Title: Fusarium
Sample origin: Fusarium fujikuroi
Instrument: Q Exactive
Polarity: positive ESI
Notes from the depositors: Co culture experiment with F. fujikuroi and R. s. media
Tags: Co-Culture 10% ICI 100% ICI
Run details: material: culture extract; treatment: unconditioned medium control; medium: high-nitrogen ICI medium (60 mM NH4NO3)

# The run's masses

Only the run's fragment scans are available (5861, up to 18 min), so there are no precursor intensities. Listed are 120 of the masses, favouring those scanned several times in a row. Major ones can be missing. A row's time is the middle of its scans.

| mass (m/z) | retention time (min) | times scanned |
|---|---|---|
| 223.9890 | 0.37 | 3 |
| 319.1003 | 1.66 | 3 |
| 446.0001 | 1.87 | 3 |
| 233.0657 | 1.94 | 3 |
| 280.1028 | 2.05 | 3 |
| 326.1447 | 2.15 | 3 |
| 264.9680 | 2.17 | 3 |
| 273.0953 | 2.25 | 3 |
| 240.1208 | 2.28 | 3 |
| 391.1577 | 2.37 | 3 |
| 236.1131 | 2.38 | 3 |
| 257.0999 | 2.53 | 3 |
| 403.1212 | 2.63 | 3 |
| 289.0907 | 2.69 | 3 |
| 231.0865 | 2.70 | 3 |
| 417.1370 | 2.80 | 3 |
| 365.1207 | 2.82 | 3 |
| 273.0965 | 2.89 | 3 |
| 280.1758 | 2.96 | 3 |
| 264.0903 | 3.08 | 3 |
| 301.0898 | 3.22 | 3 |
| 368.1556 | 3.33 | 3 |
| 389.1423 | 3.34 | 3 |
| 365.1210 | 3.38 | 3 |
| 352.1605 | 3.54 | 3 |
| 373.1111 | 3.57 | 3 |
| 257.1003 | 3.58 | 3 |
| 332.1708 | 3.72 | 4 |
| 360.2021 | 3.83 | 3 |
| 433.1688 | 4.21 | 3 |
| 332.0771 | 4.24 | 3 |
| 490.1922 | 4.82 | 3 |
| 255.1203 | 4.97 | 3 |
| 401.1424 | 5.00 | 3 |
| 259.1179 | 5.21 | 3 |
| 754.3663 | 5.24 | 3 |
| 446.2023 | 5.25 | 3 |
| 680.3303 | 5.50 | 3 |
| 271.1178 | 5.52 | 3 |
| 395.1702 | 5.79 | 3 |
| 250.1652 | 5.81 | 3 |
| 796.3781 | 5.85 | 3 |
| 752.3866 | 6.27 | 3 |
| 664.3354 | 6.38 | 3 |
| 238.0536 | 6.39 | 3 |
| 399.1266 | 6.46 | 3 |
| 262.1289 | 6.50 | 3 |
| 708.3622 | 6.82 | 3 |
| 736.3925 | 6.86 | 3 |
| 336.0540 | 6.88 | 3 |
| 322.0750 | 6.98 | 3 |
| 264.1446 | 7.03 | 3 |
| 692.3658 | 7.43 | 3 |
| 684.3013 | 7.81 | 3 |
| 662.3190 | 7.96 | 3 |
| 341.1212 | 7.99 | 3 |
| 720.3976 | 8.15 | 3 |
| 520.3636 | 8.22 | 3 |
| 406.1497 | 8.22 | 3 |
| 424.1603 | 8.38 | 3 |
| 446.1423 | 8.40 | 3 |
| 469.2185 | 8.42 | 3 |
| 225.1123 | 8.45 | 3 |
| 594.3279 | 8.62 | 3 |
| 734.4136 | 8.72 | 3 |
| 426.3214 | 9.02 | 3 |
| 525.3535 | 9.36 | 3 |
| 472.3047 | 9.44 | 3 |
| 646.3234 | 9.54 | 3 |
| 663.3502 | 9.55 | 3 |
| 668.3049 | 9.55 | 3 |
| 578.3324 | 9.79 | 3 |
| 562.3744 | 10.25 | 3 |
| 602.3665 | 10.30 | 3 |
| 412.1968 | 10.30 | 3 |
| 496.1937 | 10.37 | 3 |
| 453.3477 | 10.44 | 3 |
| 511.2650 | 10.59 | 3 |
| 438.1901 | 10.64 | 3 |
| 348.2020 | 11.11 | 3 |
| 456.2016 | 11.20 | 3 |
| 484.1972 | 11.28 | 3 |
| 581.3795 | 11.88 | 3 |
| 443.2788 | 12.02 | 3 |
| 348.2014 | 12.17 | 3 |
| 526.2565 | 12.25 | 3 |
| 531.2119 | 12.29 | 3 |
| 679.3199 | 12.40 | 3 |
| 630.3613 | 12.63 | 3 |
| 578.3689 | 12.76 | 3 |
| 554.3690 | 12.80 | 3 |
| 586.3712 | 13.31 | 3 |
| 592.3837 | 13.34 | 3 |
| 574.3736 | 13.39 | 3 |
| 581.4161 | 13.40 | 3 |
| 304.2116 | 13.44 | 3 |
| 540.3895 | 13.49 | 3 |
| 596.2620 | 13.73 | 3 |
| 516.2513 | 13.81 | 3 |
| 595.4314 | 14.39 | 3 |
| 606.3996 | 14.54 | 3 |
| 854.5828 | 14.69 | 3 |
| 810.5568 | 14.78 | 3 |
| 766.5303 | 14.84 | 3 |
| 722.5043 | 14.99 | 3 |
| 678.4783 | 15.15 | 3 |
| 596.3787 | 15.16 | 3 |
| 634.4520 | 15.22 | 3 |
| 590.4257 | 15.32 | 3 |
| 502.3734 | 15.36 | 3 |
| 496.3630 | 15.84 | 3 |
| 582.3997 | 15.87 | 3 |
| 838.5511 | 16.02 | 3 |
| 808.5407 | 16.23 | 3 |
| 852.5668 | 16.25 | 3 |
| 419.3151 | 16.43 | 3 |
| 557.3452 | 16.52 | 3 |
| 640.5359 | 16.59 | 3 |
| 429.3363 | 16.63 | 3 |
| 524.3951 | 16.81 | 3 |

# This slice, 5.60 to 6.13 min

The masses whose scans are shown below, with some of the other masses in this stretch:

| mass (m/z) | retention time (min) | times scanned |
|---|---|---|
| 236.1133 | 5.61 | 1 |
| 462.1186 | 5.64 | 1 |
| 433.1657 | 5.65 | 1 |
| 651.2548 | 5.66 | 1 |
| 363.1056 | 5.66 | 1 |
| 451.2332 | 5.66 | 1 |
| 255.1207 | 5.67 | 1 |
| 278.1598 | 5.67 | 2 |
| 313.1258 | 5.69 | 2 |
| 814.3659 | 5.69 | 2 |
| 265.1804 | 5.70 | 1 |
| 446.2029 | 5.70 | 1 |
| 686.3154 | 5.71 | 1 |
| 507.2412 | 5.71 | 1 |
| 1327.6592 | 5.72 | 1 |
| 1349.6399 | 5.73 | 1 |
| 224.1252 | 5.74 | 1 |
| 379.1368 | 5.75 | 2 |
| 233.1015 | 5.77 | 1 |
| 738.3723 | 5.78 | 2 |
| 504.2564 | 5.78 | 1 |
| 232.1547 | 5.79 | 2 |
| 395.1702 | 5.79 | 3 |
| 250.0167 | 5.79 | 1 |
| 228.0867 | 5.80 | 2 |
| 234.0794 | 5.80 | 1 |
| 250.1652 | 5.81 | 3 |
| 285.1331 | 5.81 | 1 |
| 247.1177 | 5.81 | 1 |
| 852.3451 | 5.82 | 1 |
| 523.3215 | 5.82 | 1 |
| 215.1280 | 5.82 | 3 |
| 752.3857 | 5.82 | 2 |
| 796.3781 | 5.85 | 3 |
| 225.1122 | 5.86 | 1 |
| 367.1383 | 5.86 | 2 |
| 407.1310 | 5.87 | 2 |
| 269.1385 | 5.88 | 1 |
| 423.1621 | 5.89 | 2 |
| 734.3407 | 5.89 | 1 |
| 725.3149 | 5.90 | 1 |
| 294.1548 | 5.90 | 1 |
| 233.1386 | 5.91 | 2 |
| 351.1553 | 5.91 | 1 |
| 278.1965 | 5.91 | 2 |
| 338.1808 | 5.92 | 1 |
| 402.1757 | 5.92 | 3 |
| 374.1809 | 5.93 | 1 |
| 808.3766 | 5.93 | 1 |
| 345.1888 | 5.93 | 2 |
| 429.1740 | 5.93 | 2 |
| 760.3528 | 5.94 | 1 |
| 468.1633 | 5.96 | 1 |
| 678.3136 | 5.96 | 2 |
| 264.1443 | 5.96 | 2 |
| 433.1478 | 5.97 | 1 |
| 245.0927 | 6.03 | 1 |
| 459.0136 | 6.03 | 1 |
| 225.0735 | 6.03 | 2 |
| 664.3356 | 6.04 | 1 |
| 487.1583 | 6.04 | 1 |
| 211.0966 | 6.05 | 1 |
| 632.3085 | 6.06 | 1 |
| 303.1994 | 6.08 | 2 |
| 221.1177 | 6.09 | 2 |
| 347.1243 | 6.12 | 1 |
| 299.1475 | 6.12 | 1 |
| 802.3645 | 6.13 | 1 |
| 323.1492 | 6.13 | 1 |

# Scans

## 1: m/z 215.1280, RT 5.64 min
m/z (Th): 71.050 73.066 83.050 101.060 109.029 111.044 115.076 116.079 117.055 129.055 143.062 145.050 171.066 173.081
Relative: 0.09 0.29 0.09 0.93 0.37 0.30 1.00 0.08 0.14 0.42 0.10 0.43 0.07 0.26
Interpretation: Best ion formula, uncertain: C11H19O4+.
Annotated peaks:
173.081 C8H13O4+ loss of C3H6
171.066 C8H11O4+ loss of C3H8
145.050 C6H9O4+ loss of C5H10
129.055 C6H9O3+ loss of C5H10O
117.055 C5H9O3+ loss of C6H10O
115.076 C6H11O2+
111.044 C6H7O2+
109.029 C6H5O2+
101.060 C5H9O2+
83.050 C5H7O+
73.066 C4H9O+
71.050 C4H7O+

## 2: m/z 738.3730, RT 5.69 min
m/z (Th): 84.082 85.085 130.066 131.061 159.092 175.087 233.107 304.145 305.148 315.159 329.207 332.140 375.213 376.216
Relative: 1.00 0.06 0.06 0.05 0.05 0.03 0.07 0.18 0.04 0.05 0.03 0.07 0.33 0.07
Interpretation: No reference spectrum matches. No confident formula. Small ions: 130.066 C9H8N+, 84.082 C5H10N+. Often a marker: 84.082 (lysine or pipecolate immonium); isomers are possible.

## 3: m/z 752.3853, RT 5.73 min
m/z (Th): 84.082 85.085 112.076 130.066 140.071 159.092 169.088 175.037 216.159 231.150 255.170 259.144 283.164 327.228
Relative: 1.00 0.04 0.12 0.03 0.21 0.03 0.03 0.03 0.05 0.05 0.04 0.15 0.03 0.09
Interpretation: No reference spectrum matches. No confident formula. Small ions: 140.071 C7H10NO2+, 112.076 C6H10NO+, 84.082 C5H10N+. Often a marker: 84.082 (lysine or pipecolate immonium); isomers are possible.

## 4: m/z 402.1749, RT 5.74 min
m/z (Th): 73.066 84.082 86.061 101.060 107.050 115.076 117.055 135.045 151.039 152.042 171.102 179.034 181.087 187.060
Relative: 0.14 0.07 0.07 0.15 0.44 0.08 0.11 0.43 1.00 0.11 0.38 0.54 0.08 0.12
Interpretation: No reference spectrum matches. Tentative formulas, best first: C18H28NO9+, score 0.75. Under C18H28NO9+: assigned product ions: 187.060 C8H11O5+, 181.087 C10H13O3+, 179.034 C9H7O4+, 171.102 C9H15O3+, 151.039 C8H7O3+, 135.045 C8H7O2+, 117.055 C5H9O3+, 115.076 C6H11O2+, 107.050 C7H7O+, 101.060 C5H9O2+, 73.066 C4H9O+.

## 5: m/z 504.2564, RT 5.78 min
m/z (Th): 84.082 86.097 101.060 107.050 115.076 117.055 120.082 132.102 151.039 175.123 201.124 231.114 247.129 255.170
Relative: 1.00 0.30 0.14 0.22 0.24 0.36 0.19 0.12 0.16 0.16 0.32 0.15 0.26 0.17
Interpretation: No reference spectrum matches. No confident formula. Small ions: 132.102 C6H14NO2+, 120.082 C8H10N+, 117.055 C5H9O3+, 115.076 C6H11O2+, 107.050 C7H7O+, 101.060 C5H9O2+, 86.097 C5H12N+, 84.082 C5H10N+. Often a marker: 120.082 (phenylalanine immonium), 86.097 (leucine or isoleucine immonium), 84.082 (lysine or pipecolate immonium); isomers are possible.

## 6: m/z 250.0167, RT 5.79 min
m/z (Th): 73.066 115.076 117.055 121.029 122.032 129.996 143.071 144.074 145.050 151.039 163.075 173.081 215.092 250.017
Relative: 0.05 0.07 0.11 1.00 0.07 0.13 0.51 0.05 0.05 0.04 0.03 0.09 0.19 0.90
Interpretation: C11H8NO4S+; most likely C11H7NO4S as [M+H]+. No structure assigned.
Annotated peaks:
250.017 C11H8NO4S+ (precursor)
129.996 C4H4NO2S+
121.029 C7H5O2+

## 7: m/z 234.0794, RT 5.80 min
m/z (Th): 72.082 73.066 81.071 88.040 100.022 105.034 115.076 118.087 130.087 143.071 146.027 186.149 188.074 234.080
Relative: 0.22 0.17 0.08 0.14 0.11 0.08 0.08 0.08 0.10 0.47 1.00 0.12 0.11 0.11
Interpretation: C9H16NO4S+; most likely C9H15NO4S as [M+H]+. No structure assigned.
Annotated peaks:
234.080 C9H16NO4S+ (precursor)
188.074 C8H14NO2S+ loss of CH2O2
146.027 C5H8NO2S+ loss of C4H8O2
130.087 C6H12NO2+
118.087 C5H12NO2+
115.076 C6H11O2+
105.034 C7H5O+
100.022 C4H6NS+
88.040 C3H6NO2+
81.071 C6H9+
73.066 C4H9O+
72.082 C4H10N+

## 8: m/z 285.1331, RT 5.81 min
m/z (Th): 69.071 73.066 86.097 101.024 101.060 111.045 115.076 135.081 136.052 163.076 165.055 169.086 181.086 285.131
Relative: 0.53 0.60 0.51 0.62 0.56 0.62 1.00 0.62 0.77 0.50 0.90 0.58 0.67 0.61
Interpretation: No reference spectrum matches. No confident formula. Small ions: 135.081 C9H11O+, 115.076 C6H11O2+, 111.045 C6H7O2+, 101.060 C5H9O2+, 101.024 C4H5O3+, 86.097 C5H12N+. Often a marker: 86.097 (leucine or isoleucine immonium); isomers are possible.

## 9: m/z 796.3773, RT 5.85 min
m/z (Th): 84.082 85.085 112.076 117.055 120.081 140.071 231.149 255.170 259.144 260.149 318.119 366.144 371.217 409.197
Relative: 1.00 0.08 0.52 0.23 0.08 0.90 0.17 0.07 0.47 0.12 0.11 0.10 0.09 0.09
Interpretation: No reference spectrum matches. No confident formula. Small ions: 140.071 C7H10NO2+, 120.081 C8H10N+, 117.055 C5H9O3+, 112.076 C6H10NO+, 84.082 C5H10N+. Often a marker: 84.082 (lysine or pipecolate immonium); isomers are possible.

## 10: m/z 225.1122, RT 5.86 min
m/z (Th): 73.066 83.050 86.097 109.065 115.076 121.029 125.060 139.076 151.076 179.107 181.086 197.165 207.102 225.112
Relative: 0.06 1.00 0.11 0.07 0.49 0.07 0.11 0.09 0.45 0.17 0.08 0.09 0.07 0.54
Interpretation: Ion C12H17O4+; neutral C12H16O4, RDBE 5; structure open.
Annotated peaks:
225.112 C12H17O4+ (precursor)
207.102 C12H15O3+ loss of H2O
181.086 C10H13O3+ loss of C2H4O
179.107 C11H15O2+ loss of CH2O2
151.076 C9H11O2+ loss of C3H6O2
139.076 C8H11O2+ loss of C4H6O2
125.060 C7H9O2+
121.029 C7H5O2+
115.076 C6H11O2+
109.065 C7H9O+
83.050 C5H7O+
73.066 C4H9O+

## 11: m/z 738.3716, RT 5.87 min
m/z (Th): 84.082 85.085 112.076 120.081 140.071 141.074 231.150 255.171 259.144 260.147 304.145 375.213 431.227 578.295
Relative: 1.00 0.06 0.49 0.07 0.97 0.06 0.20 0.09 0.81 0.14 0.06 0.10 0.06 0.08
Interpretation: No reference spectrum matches. No confident formula. Small ions: 140.071 C7H10NO2+, 120.081 C8H10N+, 112.076 C6H10NO+, 84.082 C5H10N+. Often a marker: 84.082 (lysine or pipecolate immonium); isomers are possible.

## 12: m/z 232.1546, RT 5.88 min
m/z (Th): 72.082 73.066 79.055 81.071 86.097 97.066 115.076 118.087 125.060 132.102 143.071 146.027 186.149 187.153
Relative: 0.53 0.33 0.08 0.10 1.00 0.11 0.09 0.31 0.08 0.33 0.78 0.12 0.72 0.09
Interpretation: Ion formula C11H22NO4+; adduct and structure open.
Annotated peaks:
186.149 C10H20NO2+ loss of CH2O2
132.102 C6H14NO2+
125.060 C7H9O2+
118.087 C5H12NO2+
115.076 C6H11O2+
97.066 C6H9O+
86.097 C5H12N+
81.071 C6H9+
79.055 C6H7+
73.066 C4H9O+
72.082 C4H10N+

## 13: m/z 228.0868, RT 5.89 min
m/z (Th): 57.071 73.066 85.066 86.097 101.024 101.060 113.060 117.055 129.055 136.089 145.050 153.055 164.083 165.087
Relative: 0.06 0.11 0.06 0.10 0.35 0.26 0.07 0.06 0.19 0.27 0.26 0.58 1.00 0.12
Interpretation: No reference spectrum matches. Tentative formulas, best first: C10H14NO5+, score 0.85. The first would be C10H13NO5 as [M+H]+. Under C10H14NO5+: fragments: 153.055 C8H9O3+, 145.050 C6H9O4+, 129.055 C6H9O3+, 117.055 C5H9O3+, 113.060 C6H9O2+, 101.060 C5H9O2+, 101.024 C4H5O3+, 85.066 C5H9O+, 73.066 C4H9O+, 57.071 C4H9+. Losses from the precursor: C2H5NO2 to 153.055.

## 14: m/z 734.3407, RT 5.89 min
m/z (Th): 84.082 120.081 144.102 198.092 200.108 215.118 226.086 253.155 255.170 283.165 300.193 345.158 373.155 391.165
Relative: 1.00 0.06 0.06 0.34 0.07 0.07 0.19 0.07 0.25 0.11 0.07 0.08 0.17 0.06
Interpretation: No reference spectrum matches. No confident formula. Small ions: 144.102 C7H14NO2+, 120.081 C8H10N+, 84.082 C5H10N+. Often a marker: 84.082 (lysine or pipecolate immonium); isomers are possible.

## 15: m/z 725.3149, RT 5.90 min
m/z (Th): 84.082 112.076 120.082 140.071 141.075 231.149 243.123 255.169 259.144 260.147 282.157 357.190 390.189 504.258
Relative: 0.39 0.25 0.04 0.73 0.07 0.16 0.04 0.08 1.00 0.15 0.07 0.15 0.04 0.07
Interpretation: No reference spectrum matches. No confident formula. Small ions: 140.071 C7H10NO2+, 112.076 C6H10NO+, 84.082 C5H10N+. Often a marker: 84.082 (lysine or pipecolate immonium); isomers are possible.

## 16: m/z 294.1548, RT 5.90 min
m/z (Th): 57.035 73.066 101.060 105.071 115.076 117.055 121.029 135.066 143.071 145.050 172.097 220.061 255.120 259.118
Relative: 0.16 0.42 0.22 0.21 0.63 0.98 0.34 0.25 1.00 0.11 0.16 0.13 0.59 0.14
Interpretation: C12H24NO7+; most likely C12H20O7 as [M+NH4]+. No structure assigned.
Annotated peaks:
259.118 C12H19O6+ loss of H2O + NH3
172.097 C8H14NO3+
145.050 C6H9O4+
135.066 C5H11O4+
121.029 C7H5O2+
117.055 C5H9O3+
115.076 C6H11O2+
105.071 C8H9+
101.060 C5H9O2+
73.066 C4H9O+

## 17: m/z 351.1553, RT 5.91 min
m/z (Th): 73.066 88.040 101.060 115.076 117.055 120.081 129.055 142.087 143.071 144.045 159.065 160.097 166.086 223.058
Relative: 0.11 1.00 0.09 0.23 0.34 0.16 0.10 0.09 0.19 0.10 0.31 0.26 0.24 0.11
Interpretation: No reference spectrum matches. Tentative formulas, best first: C17H23N2O6+, score 0.31. Small ions: 142.087 C7H12NO2+, 129.055 C6H9O3+, 120.081 C8H10N+, 117.055 C5H9O3+, 115.076 C6H11O2+, 101.060 C5H9O2+, 88.040 C3H6NO2+, 73.066 C4H9O+. Often a marker: 120.081 (phenylalanine immonium); isomers are possible.

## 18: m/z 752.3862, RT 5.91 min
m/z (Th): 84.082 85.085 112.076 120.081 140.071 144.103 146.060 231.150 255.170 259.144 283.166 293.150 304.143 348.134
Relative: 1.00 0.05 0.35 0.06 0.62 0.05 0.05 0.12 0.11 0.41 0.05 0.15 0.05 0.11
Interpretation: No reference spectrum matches. No confident formula. Small ions: 140.071 C7H10NO2+, 120.081 C8H10N+, 112.076 C6H10NO+, 84.082 C5H10N+. Often a marker: 84.082 (lysine or pipecolate immonium); isomers are possible.

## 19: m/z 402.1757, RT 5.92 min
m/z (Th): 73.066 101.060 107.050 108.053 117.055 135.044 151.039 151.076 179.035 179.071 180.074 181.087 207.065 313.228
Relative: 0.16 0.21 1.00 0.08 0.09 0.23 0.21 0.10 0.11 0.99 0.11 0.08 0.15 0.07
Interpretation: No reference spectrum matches. No confident formula. Small ions: 117.055 C5H9O3+, 107.050 C7H7O+, 101.060 C5H9O2+.

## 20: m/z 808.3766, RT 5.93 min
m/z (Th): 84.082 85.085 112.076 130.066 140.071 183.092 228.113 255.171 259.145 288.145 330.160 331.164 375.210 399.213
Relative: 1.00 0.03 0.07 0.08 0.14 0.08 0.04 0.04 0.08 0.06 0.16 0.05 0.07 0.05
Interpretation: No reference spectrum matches. No confident formula. Small ions: 140.071 C7H10NO2+, 130.066 C9H8N+, 112.076 C6H10NO+, 84.082 C5H10N+. Often a marker: 84.082 (lysine or pipecolate immonium); isomers are possible.

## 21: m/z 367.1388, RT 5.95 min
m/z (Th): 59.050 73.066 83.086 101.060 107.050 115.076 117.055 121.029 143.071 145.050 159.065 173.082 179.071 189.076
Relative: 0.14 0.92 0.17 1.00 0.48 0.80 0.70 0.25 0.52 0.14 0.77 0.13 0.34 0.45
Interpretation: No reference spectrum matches. Tentative formulas, best first: C18H23O8+, score 0.84. The first would be C18H22O8 as [M+H]+. Under C18H23O8+: peaks explained: 189.076 C8H13O5+, 179.071 C10H11O3+, 173.082 C8H13O4+, 159.065 C7H11O4+, 145.050 C6H9O4+, 121.029 C7H5O2+, 117.055 C5H9O3+, 115.076 C6H11O2+, 107.050 C7H7O+, 101.060 C5H9O2+, 83.086 C6H11+, 73.066 C4H9O+, 59.050 C3H7O+.

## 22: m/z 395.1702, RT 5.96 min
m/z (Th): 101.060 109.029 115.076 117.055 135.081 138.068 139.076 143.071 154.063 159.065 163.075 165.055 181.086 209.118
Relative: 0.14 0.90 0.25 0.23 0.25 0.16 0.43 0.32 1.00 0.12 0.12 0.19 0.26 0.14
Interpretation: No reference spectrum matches. Tentative formulas, best first: C20H27O8+, score 0.84; C21H23N4O4+, score 0.08. The first would be C20H26O8 as [M+H]+. Under C20H27O8+: fragment formulas: 209.118 C12H17O3+, 181.086 C10H13O3+, 165.055 C9H9O3+, 163.075 C10H11O2+, 159.065 C7H11O4+, 139.076 C8H11O2+, 135.081 C9H11O+, 117.055 C5H9O3+, 115.076 C6H11O2+, 109.029 C6H5O2+, 101.060 C5H9O2+.

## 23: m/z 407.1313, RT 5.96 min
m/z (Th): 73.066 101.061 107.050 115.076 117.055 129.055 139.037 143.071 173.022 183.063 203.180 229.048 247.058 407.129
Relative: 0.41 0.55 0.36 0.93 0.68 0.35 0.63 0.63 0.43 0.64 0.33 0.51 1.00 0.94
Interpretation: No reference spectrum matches. No confident formula. Small ions: 129.055 C6H9O3+, 117.055 C5H9O3+, 115.076 C6H11O2+, 107.050 C7H7O+, 101.061 C5H9O2+, 73.066 C4H9O+.

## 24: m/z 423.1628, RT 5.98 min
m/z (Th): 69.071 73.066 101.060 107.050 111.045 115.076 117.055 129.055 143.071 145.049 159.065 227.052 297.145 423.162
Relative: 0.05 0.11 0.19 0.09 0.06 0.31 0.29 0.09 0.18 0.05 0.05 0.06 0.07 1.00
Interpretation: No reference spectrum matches. No confident formula. Small ions: 129.055 C6H9O3+, 117.055 C5H9O3+, 115.076 C6H11O2+, 111.045 C6H7O2+, 107.050 C7H7O+, 101.060 C5H9O2+.

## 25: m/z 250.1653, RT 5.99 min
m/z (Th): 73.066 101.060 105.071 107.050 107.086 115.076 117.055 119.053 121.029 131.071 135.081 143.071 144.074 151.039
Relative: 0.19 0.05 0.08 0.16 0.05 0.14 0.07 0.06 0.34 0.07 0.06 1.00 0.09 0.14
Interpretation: Best ion formula, uncertain: C11H24NO5+. Much of the strong signal is not assigned to this ion.

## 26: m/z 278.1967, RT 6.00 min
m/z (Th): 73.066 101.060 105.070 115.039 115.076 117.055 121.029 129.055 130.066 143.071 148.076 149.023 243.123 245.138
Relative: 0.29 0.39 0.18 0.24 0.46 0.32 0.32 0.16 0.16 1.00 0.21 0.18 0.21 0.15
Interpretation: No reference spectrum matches. Tentative formulas, best first: C13H28NO5+, score 0.27. Small ions: 117.055 C5H9O3+, 115.076 C6H11O2+, 101.060 C5H9O2+.

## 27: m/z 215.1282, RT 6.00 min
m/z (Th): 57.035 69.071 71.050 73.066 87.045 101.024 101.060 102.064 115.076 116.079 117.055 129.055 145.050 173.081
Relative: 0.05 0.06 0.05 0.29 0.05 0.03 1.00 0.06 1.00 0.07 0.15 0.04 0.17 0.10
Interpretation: Best ion formula, uncertain: C11H19O4+.
Annotated peaks:
173.081 C8H13O4+ loss of C3H6
145.050 C6H9O4+ loss of C5H10
129.055 C6H9O3+ loss of C5H10O
117.055 C5H9O3+ loss of C6H10O
115.076 C6H11O2+
101.060 C5H9O2+
87.045 C4H7O2+
73.066 C4H9O+
71.050 C4H7O+
69.071 C5H9+
57.035 C3H5O+

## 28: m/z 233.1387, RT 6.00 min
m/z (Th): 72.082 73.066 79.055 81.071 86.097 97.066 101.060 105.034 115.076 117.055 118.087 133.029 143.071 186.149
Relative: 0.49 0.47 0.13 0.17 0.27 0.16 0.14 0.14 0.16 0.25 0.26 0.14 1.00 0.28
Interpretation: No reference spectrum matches. No confident formula. Small ions: 117.055 C5H9O3+, 115.076 C6H11O2+, 101.060 C5H9O2+, 97.066 C6H9O+, 86.097 C5H12N+, 81.071 C6H9+, 79.055 C6H7+. Often a marker: 86.097 (leucine or isoleucine immonium); isomers are possible.

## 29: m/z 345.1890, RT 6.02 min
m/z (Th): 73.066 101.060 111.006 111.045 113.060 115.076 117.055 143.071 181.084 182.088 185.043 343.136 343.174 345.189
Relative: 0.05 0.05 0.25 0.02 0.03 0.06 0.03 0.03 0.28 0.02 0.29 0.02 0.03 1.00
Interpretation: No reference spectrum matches. No confident formula. Small ions: 117.055 C5H9O3+, 115.076 C6H11O2+, 113.060 C6H9O2+, 111.045 C6H7O2+, 101.060 C5H9O2+.

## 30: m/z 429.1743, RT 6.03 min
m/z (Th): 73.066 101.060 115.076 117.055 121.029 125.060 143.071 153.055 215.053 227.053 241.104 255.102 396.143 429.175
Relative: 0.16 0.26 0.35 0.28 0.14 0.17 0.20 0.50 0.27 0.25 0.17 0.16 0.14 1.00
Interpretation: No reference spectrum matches. No confident formula. Small ions: 125.060 C7H9O2+, 117.055 C5H9O3+, 115.076 C6H11O2+, 101.060 C5H9O2+.

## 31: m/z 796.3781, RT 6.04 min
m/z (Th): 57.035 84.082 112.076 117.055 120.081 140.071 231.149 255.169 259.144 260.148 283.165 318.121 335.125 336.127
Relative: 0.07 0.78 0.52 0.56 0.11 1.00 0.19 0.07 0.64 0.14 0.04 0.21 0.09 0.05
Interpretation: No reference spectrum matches. No confident formula. Small ions: 140.071 C7H10NO2+, 120.081 C8H10N+, 117.055 C5H9O3+, 112.076 C6H10NO+, 84.082 C5H10N+. Often a marker: 84.082 (lysine or pipecolate immonium); isomers are possible.

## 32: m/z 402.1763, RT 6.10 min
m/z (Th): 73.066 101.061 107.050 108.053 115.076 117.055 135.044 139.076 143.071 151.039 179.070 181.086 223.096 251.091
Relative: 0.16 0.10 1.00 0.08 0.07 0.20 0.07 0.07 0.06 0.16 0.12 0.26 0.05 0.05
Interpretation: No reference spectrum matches. Tentative formulas, best first: C18H28NO9+, score 0.68. The first would be C18H24O9 as [M+NH4]+. Under C18H28NO9+: assigned ions: 251.091 C13H15O5+, 223.096 C12H15O4+, 181.086 C10H13O3+, 179.070 C10H11O3+, 151.039 C8H7O3+, 139.076 C8H11O2+, 135.044 C8H7O2+, 117.055 C5H9O3+, 115.076 C6H11O2+, 107.050 C7H7O+, 101.061 C5H9O2+, 73.066 C4H9O+.

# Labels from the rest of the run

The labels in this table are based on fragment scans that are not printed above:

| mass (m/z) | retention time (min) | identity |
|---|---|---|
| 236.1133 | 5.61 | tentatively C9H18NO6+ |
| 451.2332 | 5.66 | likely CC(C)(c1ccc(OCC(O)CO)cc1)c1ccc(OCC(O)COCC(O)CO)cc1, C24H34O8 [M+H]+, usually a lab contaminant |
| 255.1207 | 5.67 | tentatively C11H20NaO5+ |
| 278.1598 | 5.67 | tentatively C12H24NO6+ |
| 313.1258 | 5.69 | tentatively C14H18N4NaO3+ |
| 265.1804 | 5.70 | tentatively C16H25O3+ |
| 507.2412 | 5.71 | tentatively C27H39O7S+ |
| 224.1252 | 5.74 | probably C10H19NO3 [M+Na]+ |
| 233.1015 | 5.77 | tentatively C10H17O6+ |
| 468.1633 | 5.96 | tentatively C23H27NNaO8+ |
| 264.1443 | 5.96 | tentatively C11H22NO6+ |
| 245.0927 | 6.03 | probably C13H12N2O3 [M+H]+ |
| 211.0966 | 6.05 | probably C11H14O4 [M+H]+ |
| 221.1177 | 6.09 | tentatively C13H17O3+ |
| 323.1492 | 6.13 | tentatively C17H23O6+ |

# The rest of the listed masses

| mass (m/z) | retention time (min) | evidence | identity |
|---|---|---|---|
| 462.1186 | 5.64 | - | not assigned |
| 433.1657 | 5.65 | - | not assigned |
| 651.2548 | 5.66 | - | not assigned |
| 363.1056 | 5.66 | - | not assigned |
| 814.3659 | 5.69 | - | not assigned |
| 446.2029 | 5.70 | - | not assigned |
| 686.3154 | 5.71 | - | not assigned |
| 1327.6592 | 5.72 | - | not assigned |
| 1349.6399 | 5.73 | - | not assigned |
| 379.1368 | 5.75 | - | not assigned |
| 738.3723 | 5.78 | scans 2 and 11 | not assigned |
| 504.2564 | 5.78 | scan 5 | not assigned |
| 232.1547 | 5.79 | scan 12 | C11H22NO4+ |
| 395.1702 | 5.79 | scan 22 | not assigned |
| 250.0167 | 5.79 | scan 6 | probably C11H7NO4S [M+H]+ |
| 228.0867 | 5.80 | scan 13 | not assigned |
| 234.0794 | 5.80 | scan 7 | probably C9H15NO4S [M+H]+ |
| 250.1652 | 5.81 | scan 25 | tentatively C11H24NO5+ (the spectrum may be mixed) |
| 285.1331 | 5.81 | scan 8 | not assigned |
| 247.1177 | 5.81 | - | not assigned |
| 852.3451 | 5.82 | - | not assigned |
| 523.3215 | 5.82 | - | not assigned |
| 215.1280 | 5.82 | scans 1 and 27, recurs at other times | tentatively C11H19O4+ (perhaps background, or a peak's tail) |
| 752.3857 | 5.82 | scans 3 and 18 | not assigned |
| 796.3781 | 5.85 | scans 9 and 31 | not assigned |
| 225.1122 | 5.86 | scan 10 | C12H17O4+ |
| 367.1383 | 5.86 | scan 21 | not assigned |
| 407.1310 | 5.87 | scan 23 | not assigned |
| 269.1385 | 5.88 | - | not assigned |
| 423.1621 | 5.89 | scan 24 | not assigned |
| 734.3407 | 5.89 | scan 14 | not assigned |
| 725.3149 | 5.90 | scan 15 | not assigned |
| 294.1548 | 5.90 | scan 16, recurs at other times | probably C12H20O7 [M+NH4]+ (perhaps background, or a peak's tail) |
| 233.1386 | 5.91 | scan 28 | not assigned |
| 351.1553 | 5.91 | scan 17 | not assigned |
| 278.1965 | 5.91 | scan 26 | not assigned |
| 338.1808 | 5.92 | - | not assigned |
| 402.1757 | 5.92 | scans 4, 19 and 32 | not assigned |
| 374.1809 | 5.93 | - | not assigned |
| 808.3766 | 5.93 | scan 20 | not assigned |
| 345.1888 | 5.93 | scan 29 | not assigned |
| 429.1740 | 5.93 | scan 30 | not assigned |
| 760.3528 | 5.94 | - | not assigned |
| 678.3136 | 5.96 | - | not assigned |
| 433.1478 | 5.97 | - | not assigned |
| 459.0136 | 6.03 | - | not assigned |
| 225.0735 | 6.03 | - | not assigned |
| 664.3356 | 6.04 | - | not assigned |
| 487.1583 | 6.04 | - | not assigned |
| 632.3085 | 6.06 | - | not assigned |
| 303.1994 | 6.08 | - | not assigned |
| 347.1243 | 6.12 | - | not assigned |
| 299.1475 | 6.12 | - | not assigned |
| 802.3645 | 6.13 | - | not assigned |